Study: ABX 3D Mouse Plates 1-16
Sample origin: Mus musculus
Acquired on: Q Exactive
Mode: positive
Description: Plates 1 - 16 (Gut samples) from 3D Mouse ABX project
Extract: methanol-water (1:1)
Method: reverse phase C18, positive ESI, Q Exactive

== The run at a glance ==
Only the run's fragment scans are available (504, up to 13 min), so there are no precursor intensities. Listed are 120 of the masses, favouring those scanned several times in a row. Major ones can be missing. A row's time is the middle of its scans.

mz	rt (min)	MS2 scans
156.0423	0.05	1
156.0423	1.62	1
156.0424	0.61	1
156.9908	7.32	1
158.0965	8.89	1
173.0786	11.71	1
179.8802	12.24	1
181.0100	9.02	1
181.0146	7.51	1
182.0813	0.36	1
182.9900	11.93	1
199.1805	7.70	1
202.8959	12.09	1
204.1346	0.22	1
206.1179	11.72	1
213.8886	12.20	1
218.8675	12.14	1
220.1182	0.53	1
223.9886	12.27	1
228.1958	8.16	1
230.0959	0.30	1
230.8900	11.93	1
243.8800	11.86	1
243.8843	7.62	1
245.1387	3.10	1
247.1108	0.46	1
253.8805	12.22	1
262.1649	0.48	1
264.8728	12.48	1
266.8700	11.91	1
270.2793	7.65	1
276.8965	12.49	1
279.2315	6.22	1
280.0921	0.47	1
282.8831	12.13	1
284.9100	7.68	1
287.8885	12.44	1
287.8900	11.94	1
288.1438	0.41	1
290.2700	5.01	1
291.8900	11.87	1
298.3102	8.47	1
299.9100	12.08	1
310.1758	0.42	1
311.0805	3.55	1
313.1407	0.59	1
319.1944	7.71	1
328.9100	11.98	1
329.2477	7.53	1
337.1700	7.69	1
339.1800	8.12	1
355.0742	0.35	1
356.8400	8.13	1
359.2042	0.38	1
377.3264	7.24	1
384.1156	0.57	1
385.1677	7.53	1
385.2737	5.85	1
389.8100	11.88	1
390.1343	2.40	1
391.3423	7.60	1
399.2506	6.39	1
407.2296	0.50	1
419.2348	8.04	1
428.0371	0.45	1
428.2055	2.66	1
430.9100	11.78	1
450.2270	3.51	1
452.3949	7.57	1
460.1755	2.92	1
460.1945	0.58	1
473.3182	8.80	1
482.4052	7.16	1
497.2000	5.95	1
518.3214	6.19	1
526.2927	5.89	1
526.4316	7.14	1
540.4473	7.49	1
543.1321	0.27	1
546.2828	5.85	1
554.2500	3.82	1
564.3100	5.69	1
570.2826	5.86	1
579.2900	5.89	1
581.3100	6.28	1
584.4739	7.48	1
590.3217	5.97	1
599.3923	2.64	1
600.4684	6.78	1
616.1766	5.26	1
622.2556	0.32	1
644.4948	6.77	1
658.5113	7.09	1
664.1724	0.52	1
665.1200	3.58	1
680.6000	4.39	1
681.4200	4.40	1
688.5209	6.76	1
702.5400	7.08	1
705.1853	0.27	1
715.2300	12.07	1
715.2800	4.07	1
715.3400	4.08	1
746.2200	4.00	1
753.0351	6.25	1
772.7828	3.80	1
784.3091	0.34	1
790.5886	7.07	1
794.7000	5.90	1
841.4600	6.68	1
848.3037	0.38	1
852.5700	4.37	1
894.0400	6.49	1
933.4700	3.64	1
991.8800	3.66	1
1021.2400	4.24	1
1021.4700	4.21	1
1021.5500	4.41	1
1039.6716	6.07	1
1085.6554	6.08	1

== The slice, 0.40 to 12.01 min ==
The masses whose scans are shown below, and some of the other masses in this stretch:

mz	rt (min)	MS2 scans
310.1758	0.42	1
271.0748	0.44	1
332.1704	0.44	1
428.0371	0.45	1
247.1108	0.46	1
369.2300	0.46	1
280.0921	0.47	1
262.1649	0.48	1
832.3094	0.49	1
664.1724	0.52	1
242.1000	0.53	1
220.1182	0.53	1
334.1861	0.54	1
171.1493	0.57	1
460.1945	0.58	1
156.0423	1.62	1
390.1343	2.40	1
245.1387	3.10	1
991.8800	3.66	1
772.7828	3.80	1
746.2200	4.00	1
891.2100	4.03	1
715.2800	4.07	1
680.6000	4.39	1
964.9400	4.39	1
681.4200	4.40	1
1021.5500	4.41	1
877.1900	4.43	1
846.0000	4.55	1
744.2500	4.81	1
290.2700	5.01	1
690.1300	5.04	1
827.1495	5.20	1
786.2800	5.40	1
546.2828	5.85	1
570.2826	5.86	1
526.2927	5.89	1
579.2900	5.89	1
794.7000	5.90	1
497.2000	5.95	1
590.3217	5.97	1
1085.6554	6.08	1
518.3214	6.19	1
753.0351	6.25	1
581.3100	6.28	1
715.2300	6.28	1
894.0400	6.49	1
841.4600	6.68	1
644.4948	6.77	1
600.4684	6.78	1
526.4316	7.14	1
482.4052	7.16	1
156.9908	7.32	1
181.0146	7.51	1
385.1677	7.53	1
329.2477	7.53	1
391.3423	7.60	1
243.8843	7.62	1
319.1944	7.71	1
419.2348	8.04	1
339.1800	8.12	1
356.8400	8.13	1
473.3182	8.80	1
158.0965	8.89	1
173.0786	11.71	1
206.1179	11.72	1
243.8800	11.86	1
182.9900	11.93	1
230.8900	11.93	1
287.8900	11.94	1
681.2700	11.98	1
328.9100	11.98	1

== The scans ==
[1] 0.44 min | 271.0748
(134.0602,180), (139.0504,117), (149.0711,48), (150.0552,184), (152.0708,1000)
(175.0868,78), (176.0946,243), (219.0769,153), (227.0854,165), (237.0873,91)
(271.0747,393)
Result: Best ion formula, uncertain: C11H15N2O4S+.
Chance of each structure for C11H14N2O4S [M+H]+:
  Cc1ncc(CO)c(C2NC(C(=O)O)CS2)c1O: 0.50
  none of these: 0.50
Fragment ions:
  134.0602 C8H8NO+
  139.0504 C6H7N2O2+
  149.0711 C8H9N2O+
  150.0552 C8H8NO2+
  152.0708 C8H10NO2+
  175.0868 C10H11N2O+ (CH4O3S lost)
  176.0946 C10H12N2O+•
  219.0769 C11H11N2O3+
  227.0854 C10H15N2O2S+ (CO2 lost)
  237.0873 C11H13N2O4+ (H2S lost)
  271.0747 C11H15N2O4S+ precursor

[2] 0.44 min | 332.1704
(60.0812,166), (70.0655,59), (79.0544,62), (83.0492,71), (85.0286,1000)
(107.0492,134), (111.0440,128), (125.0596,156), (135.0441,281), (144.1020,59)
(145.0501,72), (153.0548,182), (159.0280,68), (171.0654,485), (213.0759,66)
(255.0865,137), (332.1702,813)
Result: Tentatively the lipid CAR 8:2;O3 (C15H25NO7, [M+H]+).
Fragment ions:
  60.0812 C3H10N+
  70.0655 C4H8N+
  79.0544 C6H7+
  83.0492 C5H7O+
  85.0286 C4H5O2+
  107.0492 C7H7O+
  111.0440 C6H7O2+
  125.0596 C7H9O2+
  135.0441 C8H7O2+
  144.1020 C7H14NO2+
  145.0501 C6H9O4+
  153.0548 C8H9O3+
  159.0280 C6H7O5+
  171.0654 C8H11O4+
  213.0759 C10H13O5+
  255.0865 C12H15O6+
  332.1702 C15H26NO7+ precursor

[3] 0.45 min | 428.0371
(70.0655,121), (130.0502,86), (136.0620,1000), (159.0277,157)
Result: By mass alone: 136.0620 C5H6N5+, 130.0502 C5H8NO3+, 70.0655 C4H8N+. Ranked ion formulas (unconfirmed): C10H16N5O10P2+ 0.30.

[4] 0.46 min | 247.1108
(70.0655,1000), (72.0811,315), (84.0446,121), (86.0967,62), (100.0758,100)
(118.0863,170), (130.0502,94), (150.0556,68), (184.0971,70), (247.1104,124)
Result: [M+H]+ of C10H18N2O3S; probably Prolyl-Methionine, CSCCC(NC(=O)C1CCCN1)C(=O)O or a near isomer. Likely class: Carboxylic acids and derivatives.
Fragment ions:
  70.0655 C4H8N+
  72.0811 C4H10N+
  84.0446 C4H6NO+
  86.0967 C5H12N+
  100.0758 C5H10NO+
  118.0863 C5H12NO2+
  130.0502 C5H8NO3+
  150.0556 C8H8NO2+
  184.0971 C9H14NO3+ (CH5NS lost)
  247.1104 C10H19N2O3S+ precursor

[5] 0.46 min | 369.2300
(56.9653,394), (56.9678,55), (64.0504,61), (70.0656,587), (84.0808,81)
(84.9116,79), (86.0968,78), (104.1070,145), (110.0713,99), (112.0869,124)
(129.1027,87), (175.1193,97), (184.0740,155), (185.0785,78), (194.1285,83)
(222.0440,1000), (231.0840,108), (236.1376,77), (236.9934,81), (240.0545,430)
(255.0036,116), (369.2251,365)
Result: Best ion formula, uncertain: C24H30N2Na+. This ion alone may not settle the call. Much of the strong signal is not assigned to this ion.

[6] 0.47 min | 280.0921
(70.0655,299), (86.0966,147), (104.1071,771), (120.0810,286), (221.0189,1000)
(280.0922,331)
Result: Likely Glycero-3-phosphocholine, C[N+](C)(C)CCOP(=O)([O-])OCC(O)CO (C8H20NO6P, [M+Na]+). Likely class: Glycerophospholipids.
Chance of each structure for C8H20NO6P [M+Na]+:
  Glycero-3-phosphocholine, C[N+](C)(C)CCOP(=O)([O-])OCC(O)CO: 0.86
  beta-glycerylphosphocholine, C[N+](C)(C)CCOP(=O)([O-])OC(CO)CO: 0.04
  none of these: 0.10
Fragment ions:
  70.0655 C4H8N+
  86.0966 C5H12N+
  104.1071 C5H14NO+ choline
  120.0810 C8H10N+
  221.0189 C5H11NaO6P+ (*CCOP(=O)([O-])OCC(O)CO)
  280.0922 C8H20NNaO6P+ precursor

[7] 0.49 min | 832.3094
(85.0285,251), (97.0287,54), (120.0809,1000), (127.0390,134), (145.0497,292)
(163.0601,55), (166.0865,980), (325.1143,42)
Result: Best ion formula, uncertain: C33H54NO23+.
Fragment ions:
  85.0285 C4H5O2+
  97.0287 C5H5O2+
  120.0809 C8H10N+
  127.0390 C6H7O3+
  145.0497 C6H9O4+
  163.0601 C6H11O5+
  166.0865 C9H12NO2+
  325.1143 C12H21O10+

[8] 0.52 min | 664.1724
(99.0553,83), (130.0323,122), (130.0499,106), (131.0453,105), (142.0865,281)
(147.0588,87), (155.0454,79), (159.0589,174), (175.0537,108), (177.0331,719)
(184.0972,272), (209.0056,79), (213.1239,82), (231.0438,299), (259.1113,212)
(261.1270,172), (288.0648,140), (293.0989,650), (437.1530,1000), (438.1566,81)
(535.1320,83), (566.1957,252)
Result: Losses from the precursor: H3PO4 to 566.1957. By mass alone: 155.0454 C6H7N2O3+, 142.0865 C7H12NO2+, 130.0499 C5H8NO3+, 99.0553 C4H7N2O+.

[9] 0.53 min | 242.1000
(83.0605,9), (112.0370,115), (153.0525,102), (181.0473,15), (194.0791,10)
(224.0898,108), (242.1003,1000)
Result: Likely pantothenic acid, CC(C)(CO)C(O)C(=O)NCCC(=O)O (C9H17NO5, [M+Na]+).
Chance of each structure for C9H17NO5 [M+Na]+:
  pantothenic acid, CC(C)(CO)C(O)C(=O)NCCC(=O)O: 0.85
  none of these: 0.15
Fragment ions:
  112.0370 C3H7NNaO2+
  153.0525 C6H10NaO3+ (C3H7NO2 lost)
  181.0473 C7H10NaO4+ (C2H7NO lost)
  194.0791 C8H13NNaO3+ (CH4O2 lost)
  224.0898 C9H15NNaO4+ (H2O lost)
  242.1003 C9H17NNaO5+ precursor

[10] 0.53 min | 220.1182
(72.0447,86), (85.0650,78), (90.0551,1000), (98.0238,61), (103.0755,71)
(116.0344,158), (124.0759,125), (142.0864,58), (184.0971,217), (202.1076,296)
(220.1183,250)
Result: Appears at about the same time as scan 9, and the two masses fit one molecule, C9H17NO5, as [M+Na]+ there and [M+H]+ here. C9H17NO5, seen as [M+H]+. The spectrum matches pantothenic acid, CC(C)(CO)C(O)C(=O)NCCC(=O)O (MSI level 2). Isomers are not excluded.
Fragment ions:
  72.0447 C3H6NO+
  85.0650 C5H9O+
  90.0551 C3H8NO2+
  98.0238 C4H4NO2+
  103.0755 C5H11O2+ (*C(O)C(C)(C)CO)
  116.0344 C4H6NO3+ (*C(=O)NCCC(=O)O)
  124.0759 C7H10NO+
  142.0864 C7H12NO2+ (C2H6O3 lost)
  184.0971 C9H14NO3+ (2 H2O lost)
  202.1076 C9H16NO4+ (H2O lost)
  220.1183 C9H18NO5+ precursor

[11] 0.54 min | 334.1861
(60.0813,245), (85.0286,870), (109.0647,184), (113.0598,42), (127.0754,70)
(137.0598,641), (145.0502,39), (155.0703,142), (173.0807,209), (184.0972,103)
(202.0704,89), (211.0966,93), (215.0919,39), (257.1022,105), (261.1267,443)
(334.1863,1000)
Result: Probably CAR 8:1;O3, C15H27NO7, as [M+H]+.
Fragment ions:
  60.0813 C3H10N+
  85.0286 C4H5O2+
  109.0647 C7H9O+
  113.0598 C6H9O2+
  127.0754 C7H11O2+
  137.0598 C8H9O2+
  145.0502 C6H9O4+
  155.0703 C8H11O3+
  173.0807 C8H13O4+
  184.0972 C9H14NO3+
  202.0704 C8H12NO5+
  215.0919 C10H15O5+
  257.1022 C12H17O6+
  334.1863 C15H28NO7+ precursor

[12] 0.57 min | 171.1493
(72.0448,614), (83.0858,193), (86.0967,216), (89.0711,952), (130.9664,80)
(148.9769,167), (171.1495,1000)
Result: Likely formula C9H18N2O ([M+H]+, ion C9H19N2O+).
Chance of each structure for C9H18N2O [M+H]+:
  3-Cyclohexyl-1,1-dimethylurea, CN(C)C(=O)NC1CCCCC1: 0.27
  none of these: 0.73
Fragment ions:
  72.0448 C3H6NO+ (C6H13N lost)
  83.0858 C6H11+ (C3H8N2O lost)
  86.0967 C5H12N+ (C4H7NO lost)
  89.0711 C3H9N2O+ (C6H10 lost)
  171.1495 C9H19N2O+ precursor

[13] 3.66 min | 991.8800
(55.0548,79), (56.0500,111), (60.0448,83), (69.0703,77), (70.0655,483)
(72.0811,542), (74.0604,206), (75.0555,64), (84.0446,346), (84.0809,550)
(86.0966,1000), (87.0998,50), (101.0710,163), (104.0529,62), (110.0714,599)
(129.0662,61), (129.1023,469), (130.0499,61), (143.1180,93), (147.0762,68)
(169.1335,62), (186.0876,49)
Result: By mass alone: 169.1335 C9H17N2O+, 147.0762 C5H11N2O3+, 143.1180 C7H15N2O+, 130.0499 C5H8NO3+, 129.1023 C6H13N2O+, 129.0662 C5H9N2O2+, 110.0714 C5H8N3+, 101.0710 C4H9N2O+, 86.0966 C5H12N+, 84.0809 C5H10N+, 84.0446 C4H6NO+, 75.0555 C2H7N2O+, 74.0604 C3H8NO+, 72.0811 C4H10N+, 70.0655 C4H8N+, 69.0703 C5H9+, 60.0448 C2H6NO+, 56.0500 C3H6N+, 55.0548 C4H7+.

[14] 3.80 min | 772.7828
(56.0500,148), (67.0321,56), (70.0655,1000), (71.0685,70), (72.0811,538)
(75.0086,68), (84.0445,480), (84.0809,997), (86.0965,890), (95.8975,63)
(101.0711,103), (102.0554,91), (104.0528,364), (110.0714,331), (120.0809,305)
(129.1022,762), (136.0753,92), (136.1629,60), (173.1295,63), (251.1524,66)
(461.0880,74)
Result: By mass alone: 129.1022 C6H13N2O+, 120.0809 C8H10N+, 110.0714 C5H8N3+, 102.0554 C4H8NO2+, 101.0711 C4H9N2O+, 86.0965 C5H12N+, 84.0809 C5H10N+, 84.0445 C4H6NO+, 72.0811 C4H10N+, 70.0655 C4H8N+, 56.0500 C3H6N+.

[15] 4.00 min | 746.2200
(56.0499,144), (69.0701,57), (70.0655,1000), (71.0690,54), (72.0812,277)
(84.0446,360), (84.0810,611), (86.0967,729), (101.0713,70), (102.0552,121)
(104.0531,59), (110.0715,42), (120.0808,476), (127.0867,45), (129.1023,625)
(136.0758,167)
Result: By mass alone: 136.0758 C8H10NO+, 129.1023 C6H13N2O+, 120.0808 C8H10N+, 102.0552 C4H8NO2+, 101.0713 C4H9N2O+, 86.0967 C5H12N+, 84.0810 C5H10N+, 84.0446 C4H6NO+, 72.0812 C4H10N+, 70.0655 C4H8N+, 69.0701 C5H9+, 56.0499 C3H6N+. Ranked ion formulas (unconfirmed): C38H40N3O9S2+ 0.12.

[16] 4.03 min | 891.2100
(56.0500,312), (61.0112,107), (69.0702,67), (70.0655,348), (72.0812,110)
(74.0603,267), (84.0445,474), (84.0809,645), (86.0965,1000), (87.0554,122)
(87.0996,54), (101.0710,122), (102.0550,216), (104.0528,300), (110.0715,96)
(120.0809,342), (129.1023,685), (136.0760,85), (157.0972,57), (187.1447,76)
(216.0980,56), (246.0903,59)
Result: By mass alone: 157.0972 C7H13N2O2+, 136.0760 C8H10NO+, 129.1023 C6H13N2O+, 120.0809 C8H10N+, 110.0715 C5H8N3+, 102.0550 C4H8NO2+, 101.0710 C4H9N2O+, 87.0554 C3H7N2O+, 86.0965 C5H12N+, 84.0809 C5H10N+, 84.0445 C4H6NO+, 74.0603 C3H8NO+, 72.0812 C4H10N+, 70.0655 C4H8N+, 69.0702 C5H9+, 56.0500 C3H6N+.

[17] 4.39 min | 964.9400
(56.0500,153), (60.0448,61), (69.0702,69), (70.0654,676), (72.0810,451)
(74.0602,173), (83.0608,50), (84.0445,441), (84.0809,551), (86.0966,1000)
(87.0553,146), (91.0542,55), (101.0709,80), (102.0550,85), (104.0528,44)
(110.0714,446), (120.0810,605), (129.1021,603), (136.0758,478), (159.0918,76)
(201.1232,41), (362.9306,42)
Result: By mass alone: 159.0918 C10H11N2+, 136.0758 C8H10NO+, 129.1021 C6H13N2O+, 120.0810 C8H10N+, 110.0714 C5H8N3+, 102.0550 C4H8NO2+, 101.0709 C4H9N2O+, 91.0542 C7H7+, 87.0553 C3H7N2O+, 86.0966 C5H12N+, 84.0809 C5H10N+, 84.0445 C4H6NO+, 74.0602 C3H8NO+, 72.0810 C4H10N+, 70.0654 C4H8N+, 69.0702 C5H9+, 60.0448 C2H6NO+, 56.0500 C3H6N+.

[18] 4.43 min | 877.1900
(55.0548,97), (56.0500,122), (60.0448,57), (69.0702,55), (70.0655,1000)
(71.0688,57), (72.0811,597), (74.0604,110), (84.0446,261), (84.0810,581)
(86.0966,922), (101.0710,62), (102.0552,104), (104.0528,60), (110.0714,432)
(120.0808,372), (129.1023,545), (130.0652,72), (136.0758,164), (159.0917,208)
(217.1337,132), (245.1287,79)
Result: By mass alone: 159.0917 C10H11N2+, 136.0758 C8H10NO+, 130.0652 C9H8N+, 129.1023 C6H13N2O+, 120.0808 C8H10N+, 110.0714 C5H8N3+, 102.0552 C4H8NO2+, 101.0710 C4H9N2O+, 86.0966 C5H12N+, 84.0810 C5H10N+, 84.0446 C4H6NO+, 74.0604 C3H8NO+, 72.0811 C4H10N+, 70.0655 C4H8N+, 69.0702 C5H9+, 60.0448 C2H6NO+, 56.0500 C3H6N+, 55.0548 C4H7+.

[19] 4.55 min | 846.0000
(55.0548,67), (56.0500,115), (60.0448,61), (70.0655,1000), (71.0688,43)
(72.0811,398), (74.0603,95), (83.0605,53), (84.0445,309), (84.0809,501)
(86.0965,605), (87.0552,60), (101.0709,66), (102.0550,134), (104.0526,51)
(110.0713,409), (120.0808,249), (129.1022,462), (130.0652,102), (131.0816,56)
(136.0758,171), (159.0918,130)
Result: By mass alone: 159.0918 C10H11N2+, 136.0758 C8H10NO+, 131.0816 C5H11N2O2+, 130.0652 C9H8N+, 129.1022 C6H13N2O+, 120.0808 C8H10N+, 110.0713 C5H8N3+, 102.0550 C4H8NO2+, 101.0709 C4H9N2O+, 87.0552 C3H7N2O+, 86.0965 C5H12N+, 84.0809 C5H10N+, 84.0445 C4H6NO+, 83.0605 C4H7N2+, 74.0603 C3H8NO+, 72.0811 C4H10N+, 70.0655 C4H8N+, 60.0448 C2H6NO+, 56.0500 C3H6N+, 55.0548 C4H7+.

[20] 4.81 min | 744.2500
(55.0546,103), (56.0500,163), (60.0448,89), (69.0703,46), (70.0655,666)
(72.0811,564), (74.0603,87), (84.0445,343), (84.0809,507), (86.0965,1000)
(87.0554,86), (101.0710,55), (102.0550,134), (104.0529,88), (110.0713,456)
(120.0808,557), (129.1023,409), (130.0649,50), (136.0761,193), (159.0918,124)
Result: By mass alone: 159.0918 C10H11N2+, 136.0761 C8H10NO+, 130.0649 C9H8N+, 129.1023 C6H13N2O+, 120.0808 C8H10N+, 110.0713 C5H8N3+, 102.0550 C4H8NO2+, 101.0710 C4H9N2O+, 87.0554 C3H7N2O+, 86.0965 C5H12N+, 84.0809 C5H10N+, 84.0445 C4H6NO+, 74.0603 C3H8NO+, 72.0811 C4H10N+, 70.0655 C4H8N+, 60.0448 C2H6NO+, 56.0500 C3H6N+, 55.0546 C4H7+.

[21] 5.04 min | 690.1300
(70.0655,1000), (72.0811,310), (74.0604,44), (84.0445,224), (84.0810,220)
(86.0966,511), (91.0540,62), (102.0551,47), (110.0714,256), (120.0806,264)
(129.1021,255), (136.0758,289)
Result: By mass alone: 136.0758 C8H10NO+, 129.1021 C6H13N2O+, 120.0806 C8H10N+, 110.0714 C5H8N3+, 91.0540 C7H7+, 86.0966 C5H12N+, 84.0810 C5H10N+, 84.0445 C4H6NO+, 72.0811 C4H10N+, 70.0655 C4H8N+.

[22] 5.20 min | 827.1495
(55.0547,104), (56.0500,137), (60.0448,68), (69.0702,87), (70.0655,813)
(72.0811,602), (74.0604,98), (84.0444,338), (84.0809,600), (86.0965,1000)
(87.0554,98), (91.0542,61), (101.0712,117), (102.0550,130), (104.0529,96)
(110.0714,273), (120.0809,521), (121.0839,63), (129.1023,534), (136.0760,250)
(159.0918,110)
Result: By mass alone: 159.0918 C10H11N2+, 136.0760 C8H10NO+, 129.1023 C6H13N2O+, 120.0809 C8H10N+, 110.0714 C5H8N3+, 102.0550 C4H8NO2+, 101.0712 C4H9N2O+, 91.0542 C7H7+, 87.0554 C3H7N2O+, 86.0965 C5H12N+, 84.0809 C5H10N+, 84.0444 C4H6NO+, 74.0604 C3H8NO+, 72.0811 C4H10N+, 70.0655 C4H8N+, 69.0702 C5H9+, 60.0448 C2H6NO+, 56.0500 C3H6N+, 55.0547 C4H7+.

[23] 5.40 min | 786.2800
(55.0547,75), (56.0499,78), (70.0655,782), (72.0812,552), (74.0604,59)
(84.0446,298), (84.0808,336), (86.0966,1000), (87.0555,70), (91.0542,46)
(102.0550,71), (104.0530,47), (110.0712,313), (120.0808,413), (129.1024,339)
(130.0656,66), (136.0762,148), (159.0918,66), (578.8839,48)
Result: By mass alone: 159.0918 C10H11N2+, 136.0762 C8H10NO+, 130.0656 C9H8N+, 129.1024 C6H13N2O+, 120.0808 C8H10N+, 110.0712 C5H8N3+, 102.0550 C4H8NO2+, 87.0555 C3H7N2O+, 86.0966 C5H12N+, 84.0808 C5H10N+, 84.0446 C4H6NO+, 74.0604 C3H8NO+, 72.0812 C4H10N+, 70.0655 C4H8N+, 56.0499 C3H6N+, 55.0547 C4H7+.

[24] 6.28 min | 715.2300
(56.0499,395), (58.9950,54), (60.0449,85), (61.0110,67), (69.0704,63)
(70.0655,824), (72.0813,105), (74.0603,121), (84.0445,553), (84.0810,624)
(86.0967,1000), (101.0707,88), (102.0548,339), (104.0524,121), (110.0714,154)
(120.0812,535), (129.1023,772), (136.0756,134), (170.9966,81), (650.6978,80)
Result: By mass alone: 136.0756 C8H10NO+, 129.1023 C6H13N2O+, 120.0812 C8H10N+, 110.0714 C5H8N3+, 102.0548 C4H8NO2+, 101.0707 C4H9N2O+, 86.0967 C5H12N+, 84.0810 C5H10N+, 84.0445 C4H6NO+, 74.0603 C3H8NO+, 72.0813 C4H10N+, 70.0655 C4H8N+, 69.0704 C5H9+, 60.0449 C2H6NO+, 56.0499 C3H6N+.

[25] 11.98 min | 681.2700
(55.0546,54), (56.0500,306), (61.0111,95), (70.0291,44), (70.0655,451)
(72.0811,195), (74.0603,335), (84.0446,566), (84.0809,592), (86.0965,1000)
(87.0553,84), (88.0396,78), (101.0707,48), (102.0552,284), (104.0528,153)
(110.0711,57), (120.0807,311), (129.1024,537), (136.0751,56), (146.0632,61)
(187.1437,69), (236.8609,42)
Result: By mass alone: 129.1024 C6H13N2O+, 120.0807 C8H10N+, 110.0711 C5H8N3+, 102.0552 C4H8NO2+, 88.0396 C3H6NO2+, 87.0553 C3H7N2O+, 86.0965 C5H12N+, 84.0809 C5H10N+, 84.0446 C4H6NO+, 74.0603 C3H8NO+, 72.0811 C4H10N+, 70.0655 C4H8N+, 56.0500 C3H6N+, 55.0546 C4H7+.

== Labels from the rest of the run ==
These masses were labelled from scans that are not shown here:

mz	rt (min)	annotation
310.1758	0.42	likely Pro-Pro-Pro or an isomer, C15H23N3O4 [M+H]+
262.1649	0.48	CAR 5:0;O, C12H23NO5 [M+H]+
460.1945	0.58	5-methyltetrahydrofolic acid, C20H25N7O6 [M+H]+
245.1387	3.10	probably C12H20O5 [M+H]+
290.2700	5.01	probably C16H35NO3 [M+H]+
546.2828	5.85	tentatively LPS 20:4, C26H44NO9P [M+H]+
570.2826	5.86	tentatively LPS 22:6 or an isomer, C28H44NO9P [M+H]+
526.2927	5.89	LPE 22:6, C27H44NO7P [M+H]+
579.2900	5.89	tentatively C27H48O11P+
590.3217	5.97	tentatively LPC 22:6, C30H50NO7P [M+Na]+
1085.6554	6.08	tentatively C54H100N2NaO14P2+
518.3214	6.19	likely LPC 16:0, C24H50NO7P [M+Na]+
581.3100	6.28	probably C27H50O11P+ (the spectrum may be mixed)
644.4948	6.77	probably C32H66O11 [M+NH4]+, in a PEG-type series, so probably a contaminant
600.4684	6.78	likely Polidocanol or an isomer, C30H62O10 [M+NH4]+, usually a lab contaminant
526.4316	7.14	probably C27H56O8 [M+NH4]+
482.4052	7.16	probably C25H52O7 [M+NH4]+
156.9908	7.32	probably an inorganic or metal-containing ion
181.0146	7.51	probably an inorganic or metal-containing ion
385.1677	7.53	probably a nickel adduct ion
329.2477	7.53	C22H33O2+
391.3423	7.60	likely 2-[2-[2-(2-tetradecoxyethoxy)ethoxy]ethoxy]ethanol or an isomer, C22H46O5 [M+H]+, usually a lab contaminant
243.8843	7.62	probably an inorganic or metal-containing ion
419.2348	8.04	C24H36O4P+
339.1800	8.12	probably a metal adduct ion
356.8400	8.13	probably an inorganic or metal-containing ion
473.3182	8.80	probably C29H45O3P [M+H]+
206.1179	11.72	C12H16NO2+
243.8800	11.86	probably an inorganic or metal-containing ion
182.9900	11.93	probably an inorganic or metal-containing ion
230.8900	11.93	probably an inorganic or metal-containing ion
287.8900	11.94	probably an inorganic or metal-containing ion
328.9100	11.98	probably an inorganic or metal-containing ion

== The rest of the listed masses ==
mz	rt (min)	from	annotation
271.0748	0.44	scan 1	tentatively C11H15N2O4S+
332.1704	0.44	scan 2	tentatively CAR 8:2;O3, C15H25NO7 [M+H]+
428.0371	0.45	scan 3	unassigned
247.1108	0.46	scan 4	likely Prolyl-Methionine or an isomer, C10H18N2O3S [M+H]+
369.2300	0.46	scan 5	tentatively C24H30N2Na+ (the spectrum may be mixed)
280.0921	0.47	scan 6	likely Glycero-3-phosphocholine, C8H20NO6P [M+Na]+
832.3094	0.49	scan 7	tentatively C33H54NO23+
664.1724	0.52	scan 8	unassigned
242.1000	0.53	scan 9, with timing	probably [M+Na]+ of the molecule that gives 220.1182 (putatively pantothenic acid)
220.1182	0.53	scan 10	putatively pantothenic acid, C9H17NO5 [M+H]+
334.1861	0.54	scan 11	likely CAR 8:1;O3, C15H27NO7 [M+H]+
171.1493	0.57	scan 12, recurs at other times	probably C9H18N2O [M+H]+ (perhaps background, or a peak's tail)
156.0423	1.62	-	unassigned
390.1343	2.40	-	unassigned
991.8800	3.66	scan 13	unassigned
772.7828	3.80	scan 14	unassigned
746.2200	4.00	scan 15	unassigned
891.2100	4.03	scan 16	unassigned
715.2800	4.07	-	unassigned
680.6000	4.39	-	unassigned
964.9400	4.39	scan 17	unassigned
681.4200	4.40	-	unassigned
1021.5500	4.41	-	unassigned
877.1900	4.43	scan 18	unassigned
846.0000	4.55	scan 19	unassigned
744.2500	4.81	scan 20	unassigned
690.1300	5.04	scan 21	unassigned
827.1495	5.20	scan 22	unassigned
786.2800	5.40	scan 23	unassigned
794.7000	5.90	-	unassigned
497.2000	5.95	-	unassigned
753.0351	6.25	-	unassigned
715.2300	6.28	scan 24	unassigned
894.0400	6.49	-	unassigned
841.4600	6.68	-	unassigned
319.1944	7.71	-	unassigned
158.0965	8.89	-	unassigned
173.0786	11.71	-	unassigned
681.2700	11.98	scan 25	unassigned

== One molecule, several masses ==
- At 0.53 min, 2 masses probably come from one molecule, putatively pantothenic acid (C9H17NO5): 220.1182 [M+H]+ and 242.1000 [M+Na]+.